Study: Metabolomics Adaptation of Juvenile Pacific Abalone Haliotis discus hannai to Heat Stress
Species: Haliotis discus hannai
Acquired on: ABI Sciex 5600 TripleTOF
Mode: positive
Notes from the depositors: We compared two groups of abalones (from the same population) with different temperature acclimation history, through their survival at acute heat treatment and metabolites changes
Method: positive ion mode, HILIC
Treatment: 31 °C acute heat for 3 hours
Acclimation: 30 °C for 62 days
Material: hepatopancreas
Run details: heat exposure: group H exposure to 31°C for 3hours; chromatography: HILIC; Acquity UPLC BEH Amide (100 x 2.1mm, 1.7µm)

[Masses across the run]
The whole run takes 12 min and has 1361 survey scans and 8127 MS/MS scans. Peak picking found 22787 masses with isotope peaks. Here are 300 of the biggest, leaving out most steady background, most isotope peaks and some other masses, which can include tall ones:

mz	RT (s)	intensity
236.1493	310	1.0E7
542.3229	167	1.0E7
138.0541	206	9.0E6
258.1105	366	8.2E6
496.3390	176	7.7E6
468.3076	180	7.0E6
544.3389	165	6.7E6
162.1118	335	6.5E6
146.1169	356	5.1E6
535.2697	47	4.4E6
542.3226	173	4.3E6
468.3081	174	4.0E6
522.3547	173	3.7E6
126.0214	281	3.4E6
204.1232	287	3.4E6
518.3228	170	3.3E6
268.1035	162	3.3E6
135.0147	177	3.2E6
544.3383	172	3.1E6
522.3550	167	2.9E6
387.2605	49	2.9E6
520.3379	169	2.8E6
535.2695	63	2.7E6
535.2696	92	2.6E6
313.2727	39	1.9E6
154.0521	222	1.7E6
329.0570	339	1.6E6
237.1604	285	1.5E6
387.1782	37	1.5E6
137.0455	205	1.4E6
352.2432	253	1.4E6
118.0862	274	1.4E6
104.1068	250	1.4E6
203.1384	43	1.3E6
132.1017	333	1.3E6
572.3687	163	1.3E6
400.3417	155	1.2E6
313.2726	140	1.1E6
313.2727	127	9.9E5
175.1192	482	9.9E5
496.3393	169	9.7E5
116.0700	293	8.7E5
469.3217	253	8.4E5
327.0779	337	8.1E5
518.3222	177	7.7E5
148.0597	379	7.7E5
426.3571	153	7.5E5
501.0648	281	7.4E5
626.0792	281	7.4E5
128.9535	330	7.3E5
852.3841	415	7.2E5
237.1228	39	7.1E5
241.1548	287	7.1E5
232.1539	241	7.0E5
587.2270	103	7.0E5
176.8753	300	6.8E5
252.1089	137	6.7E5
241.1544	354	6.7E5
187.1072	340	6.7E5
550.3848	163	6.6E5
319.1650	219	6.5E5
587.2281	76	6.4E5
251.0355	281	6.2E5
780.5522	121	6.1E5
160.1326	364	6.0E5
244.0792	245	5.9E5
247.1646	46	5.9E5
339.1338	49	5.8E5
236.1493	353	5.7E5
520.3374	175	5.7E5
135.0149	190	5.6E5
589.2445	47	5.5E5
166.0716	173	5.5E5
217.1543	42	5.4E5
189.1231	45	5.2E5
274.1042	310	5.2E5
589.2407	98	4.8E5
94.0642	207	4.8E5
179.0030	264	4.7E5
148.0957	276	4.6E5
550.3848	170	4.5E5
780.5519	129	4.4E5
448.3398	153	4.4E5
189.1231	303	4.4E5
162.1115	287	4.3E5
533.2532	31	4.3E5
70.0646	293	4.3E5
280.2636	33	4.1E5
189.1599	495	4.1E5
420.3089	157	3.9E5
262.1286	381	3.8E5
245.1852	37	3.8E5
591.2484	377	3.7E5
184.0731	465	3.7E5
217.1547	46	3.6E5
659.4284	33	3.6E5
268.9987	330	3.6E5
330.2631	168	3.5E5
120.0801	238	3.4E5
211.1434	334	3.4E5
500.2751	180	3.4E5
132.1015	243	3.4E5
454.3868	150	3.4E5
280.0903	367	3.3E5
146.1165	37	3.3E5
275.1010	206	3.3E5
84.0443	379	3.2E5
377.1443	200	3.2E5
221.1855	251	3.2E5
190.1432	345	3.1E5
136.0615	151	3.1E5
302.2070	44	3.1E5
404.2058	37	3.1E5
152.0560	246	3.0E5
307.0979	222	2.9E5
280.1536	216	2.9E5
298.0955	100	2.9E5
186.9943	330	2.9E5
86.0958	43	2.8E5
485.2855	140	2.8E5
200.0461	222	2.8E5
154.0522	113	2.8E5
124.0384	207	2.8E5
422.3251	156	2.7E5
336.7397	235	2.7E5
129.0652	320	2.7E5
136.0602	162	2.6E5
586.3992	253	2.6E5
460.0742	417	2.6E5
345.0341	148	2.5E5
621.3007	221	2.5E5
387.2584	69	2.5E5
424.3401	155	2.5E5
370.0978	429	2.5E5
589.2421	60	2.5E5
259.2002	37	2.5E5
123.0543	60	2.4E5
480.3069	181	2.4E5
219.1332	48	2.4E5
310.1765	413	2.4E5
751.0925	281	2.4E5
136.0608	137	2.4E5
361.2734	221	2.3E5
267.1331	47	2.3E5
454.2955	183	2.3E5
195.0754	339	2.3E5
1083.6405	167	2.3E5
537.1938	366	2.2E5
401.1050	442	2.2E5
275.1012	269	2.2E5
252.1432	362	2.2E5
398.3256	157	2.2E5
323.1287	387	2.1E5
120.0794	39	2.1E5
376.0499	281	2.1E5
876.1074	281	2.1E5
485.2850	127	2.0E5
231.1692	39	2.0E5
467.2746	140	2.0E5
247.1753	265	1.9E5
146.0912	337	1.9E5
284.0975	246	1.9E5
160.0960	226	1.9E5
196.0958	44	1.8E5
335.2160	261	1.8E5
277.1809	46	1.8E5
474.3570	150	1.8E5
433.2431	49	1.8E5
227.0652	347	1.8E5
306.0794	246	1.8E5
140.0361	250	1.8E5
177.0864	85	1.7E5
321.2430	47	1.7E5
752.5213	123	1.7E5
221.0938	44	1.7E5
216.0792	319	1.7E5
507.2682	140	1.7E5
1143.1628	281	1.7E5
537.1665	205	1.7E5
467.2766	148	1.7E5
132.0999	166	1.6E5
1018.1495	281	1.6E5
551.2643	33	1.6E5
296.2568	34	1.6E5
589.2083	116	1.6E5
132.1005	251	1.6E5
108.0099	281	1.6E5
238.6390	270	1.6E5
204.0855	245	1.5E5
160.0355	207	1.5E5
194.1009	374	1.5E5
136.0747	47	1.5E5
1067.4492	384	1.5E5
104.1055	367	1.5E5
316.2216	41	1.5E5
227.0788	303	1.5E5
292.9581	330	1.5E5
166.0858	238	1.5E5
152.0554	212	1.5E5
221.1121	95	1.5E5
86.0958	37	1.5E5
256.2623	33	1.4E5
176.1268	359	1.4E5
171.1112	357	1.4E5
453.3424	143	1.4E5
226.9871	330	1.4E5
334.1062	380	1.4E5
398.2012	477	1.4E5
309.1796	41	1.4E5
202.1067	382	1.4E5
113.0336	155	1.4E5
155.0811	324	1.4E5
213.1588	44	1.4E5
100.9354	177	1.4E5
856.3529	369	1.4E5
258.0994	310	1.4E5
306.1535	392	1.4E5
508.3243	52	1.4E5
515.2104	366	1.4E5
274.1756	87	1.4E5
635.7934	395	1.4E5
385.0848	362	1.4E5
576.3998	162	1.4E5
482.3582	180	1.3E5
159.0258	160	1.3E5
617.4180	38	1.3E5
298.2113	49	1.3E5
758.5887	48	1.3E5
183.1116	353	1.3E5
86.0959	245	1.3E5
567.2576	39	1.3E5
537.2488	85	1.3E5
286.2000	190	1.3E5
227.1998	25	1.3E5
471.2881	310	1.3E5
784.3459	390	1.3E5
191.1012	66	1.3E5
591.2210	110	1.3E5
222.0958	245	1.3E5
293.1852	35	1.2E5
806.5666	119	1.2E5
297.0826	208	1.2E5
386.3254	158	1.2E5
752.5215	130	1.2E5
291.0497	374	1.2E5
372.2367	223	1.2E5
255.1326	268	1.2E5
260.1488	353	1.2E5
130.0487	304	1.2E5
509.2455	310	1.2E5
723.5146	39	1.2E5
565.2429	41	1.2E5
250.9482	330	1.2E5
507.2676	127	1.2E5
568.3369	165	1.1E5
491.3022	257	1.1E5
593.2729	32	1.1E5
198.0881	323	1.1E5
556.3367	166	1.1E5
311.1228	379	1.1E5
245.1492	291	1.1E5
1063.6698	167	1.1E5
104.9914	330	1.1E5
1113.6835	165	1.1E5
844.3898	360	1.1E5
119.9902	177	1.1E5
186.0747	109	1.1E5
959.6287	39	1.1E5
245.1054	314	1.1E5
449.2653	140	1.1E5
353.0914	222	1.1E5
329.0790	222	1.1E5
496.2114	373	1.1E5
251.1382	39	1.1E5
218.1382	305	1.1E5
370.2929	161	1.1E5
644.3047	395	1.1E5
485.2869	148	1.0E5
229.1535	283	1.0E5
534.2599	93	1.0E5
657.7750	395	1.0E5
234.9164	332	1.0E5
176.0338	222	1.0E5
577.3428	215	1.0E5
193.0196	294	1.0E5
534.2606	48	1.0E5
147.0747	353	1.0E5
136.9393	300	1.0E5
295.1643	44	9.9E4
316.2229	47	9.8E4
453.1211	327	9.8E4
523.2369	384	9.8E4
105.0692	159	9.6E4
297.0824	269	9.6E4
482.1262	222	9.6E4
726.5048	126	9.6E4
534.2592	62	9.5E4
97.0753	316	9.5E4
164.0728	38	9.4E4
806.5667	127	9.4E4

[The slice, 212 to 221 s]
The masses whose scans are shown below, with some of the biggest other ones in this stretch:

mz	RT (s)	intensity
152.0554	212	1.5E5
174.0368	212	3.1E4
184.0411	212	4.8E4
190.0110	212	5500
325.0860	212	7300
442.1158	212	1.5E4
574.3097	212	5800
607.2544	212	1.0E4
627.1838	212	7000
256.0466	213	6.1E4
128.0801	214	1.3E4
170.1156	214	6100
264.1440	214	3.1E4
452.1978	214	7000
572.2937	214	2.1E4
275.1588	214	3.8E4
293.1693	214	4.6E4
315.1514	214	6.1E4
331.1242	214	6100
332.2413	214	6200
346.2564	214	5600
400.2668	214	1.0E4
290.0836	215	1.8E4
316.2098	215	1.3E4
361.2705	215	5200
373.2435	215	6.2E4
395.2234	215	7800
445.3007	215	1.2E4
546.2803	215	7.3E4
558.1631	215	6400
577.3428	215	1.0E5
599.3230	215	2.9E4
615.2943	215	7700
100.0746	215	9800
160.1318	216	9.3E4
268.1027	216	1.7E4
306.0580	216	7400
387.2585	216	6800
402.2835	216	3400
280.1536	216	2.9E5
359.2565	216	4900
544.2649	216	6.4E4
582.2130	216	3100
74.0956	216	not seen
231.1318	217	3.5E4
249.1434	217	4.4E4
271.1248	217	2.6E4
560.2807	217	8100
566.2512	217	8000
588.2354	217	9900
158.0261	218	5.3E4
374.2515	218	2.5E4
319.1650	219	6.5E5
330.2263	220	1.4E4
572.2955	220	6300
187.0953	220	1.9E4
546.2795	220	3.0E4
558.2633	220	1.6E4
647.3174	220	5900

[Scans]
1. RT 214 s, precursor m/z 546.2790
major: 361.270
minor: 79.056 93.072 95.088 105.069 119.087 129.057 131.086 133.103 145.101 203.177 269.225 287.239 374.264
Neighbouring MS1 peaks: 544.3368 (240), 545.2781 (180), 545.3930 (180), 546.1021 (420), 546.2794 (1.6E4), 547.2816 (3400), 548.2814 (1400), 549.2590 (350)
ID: Composition C26H45NO9P+; not identified further. (p = 0.99). Class: Glycerophospholipids.
Annotated peaks: m/z 119.087 C9H11+; m/z 131.086 C10H11+

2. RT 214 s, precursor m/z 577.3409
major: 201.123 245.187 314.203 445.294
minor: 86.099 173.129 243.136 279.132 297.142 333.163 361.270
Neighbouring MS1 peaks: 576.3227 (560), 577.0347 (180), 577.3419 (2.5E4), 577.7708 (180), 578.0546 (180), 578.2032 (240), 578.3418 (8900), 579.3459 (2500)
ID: Ion C26H49N4O10+, likely [M+H]+ of C26H48N4O10; structure open. (p = 0.89).
Annotated peaks: m/z 86.099 C5H12N+; m/z 173.129 C8H17N2O2+; m/z 201.123 C9H17N2O3+; m/z 245.187 C12H25N2O3+; m/z 361.270 C18H37N2O5+

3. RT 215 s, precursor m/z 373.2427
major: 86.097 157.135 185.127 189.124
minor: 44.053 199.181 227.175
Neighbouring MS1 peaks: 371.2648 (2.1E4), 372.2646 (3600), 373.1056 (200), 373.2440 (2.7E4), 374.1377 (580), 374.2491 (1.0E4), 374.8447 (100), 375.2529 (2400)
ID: Ion C17H33N4O5+, likely [M+H]+ of C17H32N4O5; structure open. (p = 0.98). Class: Polypeptides.
Annotated peaks: m/z 86.097 C5H12N+; m/z 157.135 C8H17N2O+; m/z 189.124 C8H17N2O3+ (loss of C9H16N2O2); m/z 199.181 C11H23N2O+ (loss of C6H10N2O4)

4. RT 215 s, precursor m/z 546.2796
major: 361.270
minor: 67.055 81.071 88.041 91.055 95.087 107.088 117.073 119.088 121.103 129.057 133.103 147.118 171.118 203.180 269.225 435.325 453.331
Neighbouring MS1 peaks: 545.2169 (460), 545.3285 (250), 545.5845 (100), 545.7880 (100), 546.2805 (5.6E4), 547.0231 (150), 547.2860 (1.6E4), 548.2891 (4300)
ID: Composition C26H45NO9P+; not identified further. (p = 0.99). Class: Glycerophospholipids.
Annotated peaks: m/z 133.103 C10H13+; m/z 203.180 C15H23+

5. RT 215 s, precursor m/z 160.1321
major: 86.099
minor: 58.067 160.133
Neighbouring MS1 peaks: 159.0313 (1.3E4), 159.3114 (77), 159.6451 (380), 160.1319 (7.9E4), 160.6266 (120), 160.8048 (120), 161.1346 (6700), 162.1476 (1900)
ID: Ion formula probably C8H18NO2+. (p = 0.90).
Annotated peaks: m/z 58.067 C3H8N+ (loss of C5H10O2); m/z 86.099 C5H12N+ (loss of C3H6O2); m/z 160.133 C8H18NO2+ (precursor)

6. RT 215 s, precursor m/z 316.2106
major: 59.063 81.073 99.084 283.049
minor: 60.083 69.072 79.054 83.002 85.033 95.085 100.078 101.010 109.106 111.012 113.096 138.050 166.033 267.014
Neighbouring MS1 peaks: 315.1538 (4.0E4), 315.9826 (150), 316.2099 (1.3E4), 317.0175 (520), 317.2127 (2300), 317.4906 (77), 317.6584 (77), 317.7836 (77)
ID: Ion formula probably C16H30NO5+. The call may need more than this one scan. Some main peaks are unassigned, so the spectrum may be mixed.

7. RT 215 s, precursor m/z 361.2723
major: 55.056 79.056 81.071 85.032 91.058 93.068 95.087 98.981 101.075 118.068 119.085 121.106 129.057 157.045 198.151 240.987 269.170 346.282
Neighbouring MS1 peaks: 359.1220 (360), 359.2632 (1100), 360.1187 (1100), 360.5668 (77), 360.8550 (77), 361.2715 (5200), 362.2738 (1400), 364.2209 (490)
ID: Appears at about the same time as scan 2, whose fragments include this mass, so it may be a piece formed before the scan. Going by this scan only: Ion formula probably C23H37O3+. Some main peaks are unassigned, so the spectrum may be mixed.

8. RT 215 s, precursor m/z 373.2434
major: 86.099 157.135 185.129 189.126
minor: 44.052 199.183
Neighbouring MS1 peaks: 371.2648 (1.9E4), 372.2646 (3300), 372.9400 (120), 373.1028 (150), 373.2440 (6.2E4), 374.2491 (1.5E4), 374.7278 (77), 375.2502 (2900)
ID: Ion C17H33N4O5+, likely [M+H]+ of C17H32N4O5; structure open. (p = 0.98). Class: Polypeptides.
Annotated peaks: m/z 86.099 C5H12N+; m/z 157.135 C8H17N2O+; m/z 185.129 C9H17N2O2+ (loss of C8H16N2O3); m/z 189.126 C8H17N2O3+ (loss of C9H16N2O2); m/z 199.183 C11H23N2O+ (loss of C6H10N2O4)

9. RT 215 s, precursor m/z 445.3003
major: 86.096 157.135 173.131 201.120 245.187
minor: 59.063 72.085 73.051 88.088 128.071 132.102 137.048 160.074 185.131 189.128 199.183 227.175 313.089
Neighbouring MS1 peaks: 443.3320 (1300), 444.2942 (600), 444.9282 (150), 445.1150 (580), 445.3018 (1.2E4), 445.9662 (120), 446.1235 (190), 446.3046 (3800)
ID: Ion C21H41N4O6+, likely [M+H]+ of C21H40N4O6; structure open. (p = 0.92).
Annotated peaks: m/z 86.096 C5H12N+; m/z 137.048 C5H5N4O+; m/z 157.135 C8H17N2O+; m/z 173.131 C8H17N2O2+; m/z 185.131 C9H17N2O2+; m/z 199.183 C11H23N2O+; m/z 245.187 C12H25N2O3+

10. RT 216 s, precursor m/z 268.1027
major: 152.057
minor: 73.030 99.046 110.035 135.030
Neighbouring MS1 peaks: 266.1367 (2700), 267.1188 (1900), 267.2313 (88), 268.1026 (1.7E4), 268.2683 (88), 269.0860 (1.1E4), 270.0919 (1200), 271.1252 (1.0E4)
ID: Neutral formula C10H13N5O4 ([M+H]+); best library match 2'-Deoxyguanosine, SMILES Nc1nc(=O)c2ncn(C3CC(O)C(CO)O3)c2[nH]1. A positional isomer or stereoisomer could give the same spectrum. (Nucleosides, nucleotides, and analogues > Purine nucleosides).
Annotated peaks: m/z 73.030 C3H5O2+ (loss of C7H9N5O2); m/z 99.046 C5H7O2+ (loss of C5H7N5O2); m/z 110.035 C4H4N3O+ (loss of C6H10N2O3); m/z 135.030 C5H3N4O+ (loss of C5H11NO3); m/z 152.057 C5H6N5O+ protonated guanine

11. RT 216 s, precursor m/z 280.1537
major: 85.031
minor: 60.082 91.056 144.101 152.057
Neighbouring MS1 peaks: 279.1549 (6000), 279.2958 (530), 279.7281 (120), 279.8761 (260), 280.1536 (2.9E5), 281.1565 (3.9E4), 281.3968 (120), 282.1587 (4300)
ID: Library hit: Phenylacetyl-carnitine; C15H22NO4; [M]+; C[N+](C)(C)CC(CC(=O)O)OC(=O)Cc1ccccc1. No standard was run, so an isomer is possible.
Annotated peaks: m/z 60.082 C3H10N+ protonated trimethylamine; m/z 91.056 C7H7+ benzyl/tropylium

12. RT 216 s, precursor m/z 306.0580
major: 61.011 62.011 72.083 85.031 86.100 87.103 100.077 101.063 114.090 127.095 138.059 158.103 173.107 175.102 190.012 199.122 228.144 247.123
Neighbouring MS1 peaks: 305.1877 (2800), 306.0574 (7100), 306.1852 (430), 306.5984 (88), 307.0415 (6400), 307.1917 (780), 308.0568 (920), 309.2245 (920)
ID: Comes out with scan 10, and together they fit one molecule, C10H13N5O4, as [M+H]+ there and [M+K]+ here. That would make the ion C10H13KN5O4+.

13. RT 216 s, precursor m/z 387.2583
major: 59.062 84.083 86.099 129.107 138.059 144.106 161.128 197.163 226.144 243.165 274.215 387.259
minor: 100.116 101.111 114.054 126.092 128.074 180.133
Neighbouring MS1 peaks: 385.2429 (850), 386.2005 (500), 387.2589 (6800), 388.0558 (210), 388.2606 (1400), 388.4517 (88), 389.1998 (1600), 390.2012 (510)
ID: Low-mass fragments fit 86.099 C5H12N+, 84.083 C5H10N+, 59.062 C2H7N2+. Often a marker: 86.099 (leucine or isoleucine immonium), 84.083 (lysine or pipecolate immonium); isomers are possible.

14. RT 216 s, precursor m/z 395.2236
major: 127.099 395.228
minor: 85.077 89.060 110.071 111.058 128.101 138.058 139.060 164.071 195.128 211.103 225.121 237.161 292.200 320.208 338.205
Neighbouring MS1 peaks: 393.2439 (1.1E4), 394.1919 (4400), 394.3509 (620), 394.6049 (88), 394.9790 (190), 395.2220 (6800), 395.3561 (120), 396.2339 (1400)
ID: Comes out with scan 3, and the two masses fit one molecule, C17H32N4O5, as [M+H]+ there and [M+Na]+ here. That would make the ion C17H32N4NaO5+.
Annotated peaks: m/z 85.077 C4H9N2+; m/z 127.099 C5H11N4+; m/z 292.200 C14H27N3NaO2+ (loss of C3H5NO3); m/z 395.228 C17H32N4NaO5+ (precursor)

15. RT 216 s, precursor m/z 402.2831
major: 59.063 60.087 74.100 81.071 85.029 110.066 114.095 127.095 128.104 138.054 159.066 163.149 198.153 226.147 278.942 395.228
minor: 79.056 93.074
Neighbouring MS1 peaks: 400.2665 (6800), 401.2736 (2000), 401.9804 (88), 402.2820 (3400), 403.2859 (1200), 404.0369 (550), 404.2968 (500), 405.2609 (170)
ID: Low-mass fragments fit 81.071 C6H9+, 79.056 C6H7+.

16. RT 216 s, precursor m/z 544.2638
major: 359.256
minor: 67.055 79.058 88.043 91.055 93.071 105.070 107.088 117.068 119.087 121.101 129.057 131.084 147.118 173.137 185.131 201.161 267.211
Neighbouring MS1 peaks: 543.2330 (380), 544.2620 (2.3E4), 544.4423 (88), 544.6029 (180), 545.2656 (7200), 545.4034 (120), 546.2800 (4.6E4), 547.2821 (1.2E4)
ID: Composition C26H43NO9P+; not identified further. (p = 0.98). Class: Glycerophospholipids. A better scan would help confirm this.
Annotated peaks: m/z 91.055 C7H7+; m/z 119.087 C9H11+

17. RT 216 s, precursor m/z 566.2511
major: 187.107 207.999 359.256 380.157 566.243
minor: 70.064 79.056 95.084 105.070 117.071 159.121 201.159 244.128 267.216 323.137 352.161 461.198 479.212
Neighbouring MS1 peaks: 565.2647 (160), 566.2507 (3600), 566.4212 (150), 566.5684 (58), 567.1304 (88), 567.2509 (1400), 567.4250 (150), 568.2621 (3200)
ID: Tentatively the lipid LPS 20:5 (C26H42NO9P, [M+Na]+). Another ion of the same compound would help confirm this. (p = 0.62).
Annotated peaks: m/z 70.064 C4H8N+; m/z 79.056 C6H7+; m/z 105.070 C8H9+; m/z 117.071 C9H9+; m/z 207.999 C3H8NNaO6P+

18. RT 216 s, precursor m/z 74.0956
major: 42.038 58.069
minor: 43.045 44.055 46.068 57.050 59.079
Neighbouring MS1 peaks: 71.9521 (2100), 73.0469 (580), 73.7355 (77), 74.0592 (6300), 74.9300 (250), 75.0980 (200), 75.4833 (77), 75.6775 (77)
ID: Composition C4H12N+; not identified further. Some main peaks are unassigned, so the spectrum may be mixed.

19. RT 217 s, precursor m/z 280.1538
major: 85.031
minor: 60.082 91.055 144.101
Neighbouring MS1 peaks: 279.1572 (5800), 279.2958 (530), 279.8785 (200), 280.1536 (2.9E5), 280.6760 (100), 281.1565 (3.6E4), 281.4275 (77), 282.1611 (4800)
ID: Putatively Phenylacetyl-carnitine (C15H22NO4, [M]+): C[N+](C)(C)CC(CC(=O)O)OC(=O)Cc1ccccc1.
Annotated peaks: m/z 60.082 C3H10N+ protonated trimethylamine; m/z 91.055 C7H7+ benzyl/tropylium

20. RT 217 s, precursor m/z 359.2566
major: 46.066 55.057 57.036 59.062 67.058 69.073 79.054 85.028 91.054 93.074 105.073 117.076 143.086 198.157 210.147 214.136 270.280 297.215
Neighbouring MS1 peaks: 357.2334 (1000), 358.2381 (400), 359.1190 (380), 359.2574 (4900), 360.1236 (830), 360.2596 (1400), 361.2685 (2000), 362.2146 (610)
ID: Appears at about the same time as scan 17, which has this ion among its fragments, so it may be a piece formed before the scan. Without that clue: Ion formula probably C23H35O3+. Some main peaks are unassigned, so the spectrum may be mixed.

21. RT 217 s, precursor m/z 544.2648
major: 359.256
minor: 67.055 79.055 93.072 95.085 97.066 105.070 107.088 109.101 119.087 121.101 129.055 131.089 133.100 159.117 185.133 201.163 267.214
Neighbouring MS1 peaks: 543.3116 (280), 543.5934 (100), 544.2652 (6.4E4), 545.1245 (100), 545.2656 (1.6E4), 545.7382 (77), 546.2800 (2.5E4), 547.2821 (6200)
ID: Comes out with scan 17, and together they fit one molecule, C26H42NO9P, as [M+Na]+ there and [M+H]+ here. The ion is then C26H43NO9P+.
Annotated peaks: m/z 93.072 C7H9+; m/z 95.085 C7H11+; m/z 109.101 C8H13+; m/z 201.163 C15H21+

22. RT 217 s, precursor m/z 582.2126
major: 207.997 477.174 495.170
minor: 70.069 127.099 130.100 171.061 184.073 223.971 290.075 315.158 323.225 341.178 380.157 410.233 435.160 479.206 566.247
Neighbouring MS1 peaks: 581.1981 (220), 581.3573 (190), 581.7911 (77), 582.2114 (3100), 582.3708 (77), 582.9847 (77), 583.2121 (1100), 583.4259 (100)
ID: Candidate ion formulas, none certain: C22H36N3O15+ 0.16.

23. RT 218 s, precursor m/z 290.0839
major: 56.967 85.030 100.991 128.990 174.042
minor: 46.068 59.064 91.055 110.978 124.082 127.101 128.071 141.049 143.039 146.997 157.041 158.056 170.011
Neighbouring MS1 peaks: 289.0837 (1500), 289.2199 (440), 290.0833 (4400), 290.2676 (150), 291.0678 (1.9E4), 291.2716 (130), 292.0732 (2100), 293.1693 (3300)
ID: Elutes with scan 10, and together they fit one molecule, C10H13N5O4, as [M+H]+ there and [M+Na]+ here. The ion is then C10H13N5NaO4+.

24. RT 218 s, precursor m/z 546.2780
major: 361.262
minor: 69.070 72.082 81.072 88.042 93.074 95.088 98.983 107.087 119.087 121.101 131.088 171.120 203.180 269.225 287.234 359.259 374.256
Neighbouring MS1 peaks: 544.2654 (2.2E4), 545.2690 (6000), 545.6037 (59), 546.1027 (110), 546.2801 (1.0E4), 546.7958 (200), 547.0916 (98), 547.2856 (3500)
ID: Composition C26H45NO9P+; not identified further. (p = 0.97). Class: Glycerophospholipids. A better scan would help confirm this.
Annotated peaks: m/z 69.070 C5H9+; m/z 72.082 C4H10N+; m/z 81.072 C6H9+; m/z 107.087 C8H11+; m/z 119.087 C9H11+; m/z 121.101 C9H13+; m/z 131.088 C10H11+; m/z 171.120 C13H15+; m/z 203.180 C15H23+; m/z 359.259 C23H35O3+ (loss of C3H10NO6P); m/z 361.262 C19H37O6+ (loss of C7H8NO3P); m/z 374.256 C19H36NO6+ (loss of C7H9O3P)

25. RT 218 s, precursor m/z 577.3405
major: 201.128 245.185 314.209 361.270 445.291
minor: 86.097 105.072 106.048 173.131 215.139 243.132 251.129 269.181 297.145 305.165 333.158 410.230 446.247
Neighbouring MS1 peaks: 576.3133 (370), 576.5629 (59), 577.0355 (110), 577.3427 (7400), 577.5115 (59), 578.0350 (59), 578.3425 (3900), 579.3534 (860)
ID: Ion C26H49N4O10+, likely [M+H]+ of C26H48N4O10; structure open. A better scan would help confirm this. (p = 0.87).
Annotated peaks: m/z 86.097 C5H12N+; m/z 173.131 C8H17N2O2+; m/z 243.132 C6H19N4O6+; m/z 251.129 C14H19O4+; m/z 269.181 C9H25N4O5+; m/z 314.209 C15H28N3O4+; m/z 333.158 C15H25O8+; m/z 361.270 C18H37N2O5+

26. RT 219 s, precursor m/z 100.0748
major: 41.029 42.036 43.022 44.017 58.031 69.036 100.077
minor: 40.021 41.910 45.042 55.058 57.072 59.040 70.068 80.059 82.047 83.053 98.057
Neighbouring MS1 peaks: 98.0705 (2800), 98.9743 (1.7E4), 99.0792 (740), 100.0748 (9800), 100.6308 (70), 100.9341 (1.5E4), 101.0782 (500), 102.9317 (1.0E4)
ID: Composition C5H10NO+; not identified further. Possibly formed in the source. Some main peaks are unassigned, so the spectrum may be mixed.

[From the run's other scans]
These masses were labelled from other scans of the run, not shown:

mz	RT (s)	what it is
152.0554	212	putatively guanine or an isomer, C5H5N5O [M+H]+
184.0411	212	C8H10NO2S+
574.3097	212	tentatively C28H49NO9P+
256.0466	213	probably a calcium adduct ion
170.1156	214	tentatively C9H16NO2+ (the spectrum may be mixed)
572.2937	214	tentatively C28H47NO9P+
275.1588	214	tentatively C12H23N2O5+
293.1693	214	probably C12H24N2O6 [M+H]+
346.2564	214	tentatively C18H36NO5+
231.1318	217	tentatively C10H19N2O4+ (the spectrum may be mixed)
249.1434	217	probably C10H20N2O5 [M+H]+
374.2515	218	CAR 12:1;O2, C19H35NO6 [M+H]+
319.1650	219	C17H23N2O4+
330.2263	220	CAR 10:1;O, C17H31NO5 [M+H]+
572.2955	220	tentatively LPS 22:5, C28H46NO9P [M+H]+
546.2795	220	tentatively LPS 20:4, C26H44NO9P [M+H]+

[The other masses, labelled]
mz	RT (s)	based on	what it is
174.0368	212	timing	probably [M+Na]+ of the molecule that gives 152.0554 (putatively guanine or an isomer)
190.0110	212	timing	probably [M+K]+ of the molecule that gives 152.0554 (putatively guanine or an isomer)
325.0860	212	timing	probably [2M+Na]+ of the molecule that gives 152.0554 (putatively guanine or an isomer)
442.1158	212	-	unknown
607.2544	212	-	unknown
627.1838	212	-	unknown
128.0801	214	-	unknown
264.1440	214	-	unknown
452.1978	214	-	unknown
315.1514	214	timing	probably [M+Na]+ of the molecule that gives 293.1693 (C12H24N2O6)
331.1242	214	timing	probably [M+K]+ of the molecule that gives 293.1693 (C12H24N2O6)
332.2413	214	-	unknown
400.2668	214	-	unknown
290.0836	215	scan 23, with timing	probably [M+Na]+ of the molecule that gives 268.1027 (putatively 2'-Deoxyguanosine)
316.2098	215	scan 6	tentatively C16H30NO5+ (the spectrum may be mixed)
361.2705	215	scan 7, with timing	C23H37O3+, probably an in-source fragment of the molecule that gives 577.3428 (C26H48N4O10)
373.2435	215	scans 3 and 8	probably C17H32N4O5 [M+H]+
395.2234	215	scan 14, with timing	probably [M+Na]+ of the molecule that gives 373.2435 (C17H32N4O5)
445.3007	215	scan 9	probably C21H40N4O6 [M+H]+
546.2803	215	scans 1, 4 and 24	C26H45NO9P+
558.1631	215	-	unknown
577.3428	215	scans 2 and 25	probably C26H48N4O10 [M+H]+
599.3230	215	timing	probably [M+Na]+ of the molecule that gives 577.3428 (C26H48N4O10)
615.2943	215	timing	probably [M+K]+ of the molecule that gives 577.3428 (C26H48N4O10)
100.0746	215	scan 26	probably C5H10NO+ (the spectrum may be mixed)
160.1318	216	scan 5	tentatively C8H18NO2+
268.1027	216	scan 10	putatively 2'-Deoxyguanosine, C10H13N5O4 [M+H]+
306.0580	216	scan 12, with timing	probably [M+K]+ of the molecule that gives 268.1027 (putatively 2'-Deoxyguanosine)
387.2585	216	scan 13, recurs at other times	unknown (perhaps background, or a peak's tail)
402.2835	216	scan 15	unknown
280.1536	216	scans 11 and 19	putatively Phenylacetyl-carnitine, C15H22NO4 [M]+
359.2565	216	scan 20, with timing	C23H35O3+, probably an in-source fragment of the molecule that gives 566.2512 (tentatively LPS 20:5)
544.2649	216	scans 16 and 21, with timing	probably [M+H]+ of the molecule that gives 566.2512 (tentatively LPS 20:5)
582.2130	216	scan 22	unknown
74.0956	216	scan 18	probably C4H12N+ (the spectrum may be mixed) (not in the survey scan, so doubtful)
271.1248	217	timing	probably [M+Na]+ of the molecule that gives 249.1434 (C10H20N2O5)
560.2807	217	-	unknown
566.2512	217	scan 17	tentatively LPS 20:5, C26H42NO9P [M+Na]+
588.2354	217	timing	probably [M+2Na-H]+ of the molecule that gives 566.2512 (tentatively LPS 20:5)
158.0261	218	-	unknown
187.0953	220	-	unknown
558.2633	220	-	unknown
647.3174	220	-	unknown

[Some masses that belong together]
- At 212 s, 4 masses probably come from one molecule, putatively guanine or an isomer (C5H5N5O): 152.0554 [M+H]+, 174.0368 [M+Na]+, 190.0110 [M+K]+ and 325.0860 [2M+Na]+.
- At 214 s, 3 masses probably come from one molecule, C12H24N2O6: 293.1693 [M+H]+, 315.1514 [M+Na]+ and 331.1242 [M+K]+.
- At 215 s, 4 masses probably come from one molecule, C26H48N4O10: 577.3428 [M+H]+, 599.3230 [M+Na]+, 615.2943 [M+K]+ and 361.2705 fragment.
- At 215 s, 2 masses probably come from one molecule, C17H32N4O5: 373.2435 [M+H]+ and 395.2234 [M+Na]+.
- At 216 s, 3 masses probably come from one molecule, putatively 2'-Deoxyguanosine (C10H13N5O4): 268.1027 [M+H]+, 290.0836 [M+Na]+ and 306.0580 [M+K]+.
- At 217 s, 4 masses probably come from one molecule, tentatively LPS 20:5 (C26H42NO9P): 566.2512 [M+Na]+, 544.2649 [M+H]+, 588.2354 [M+2Na-H]+ and 359.2565 fragment.
- At 217 s, 2 masses probably come from one molecule, C10H20N2O5: 249.1434 [M+H]+ and 271.1248 [M+Na]+.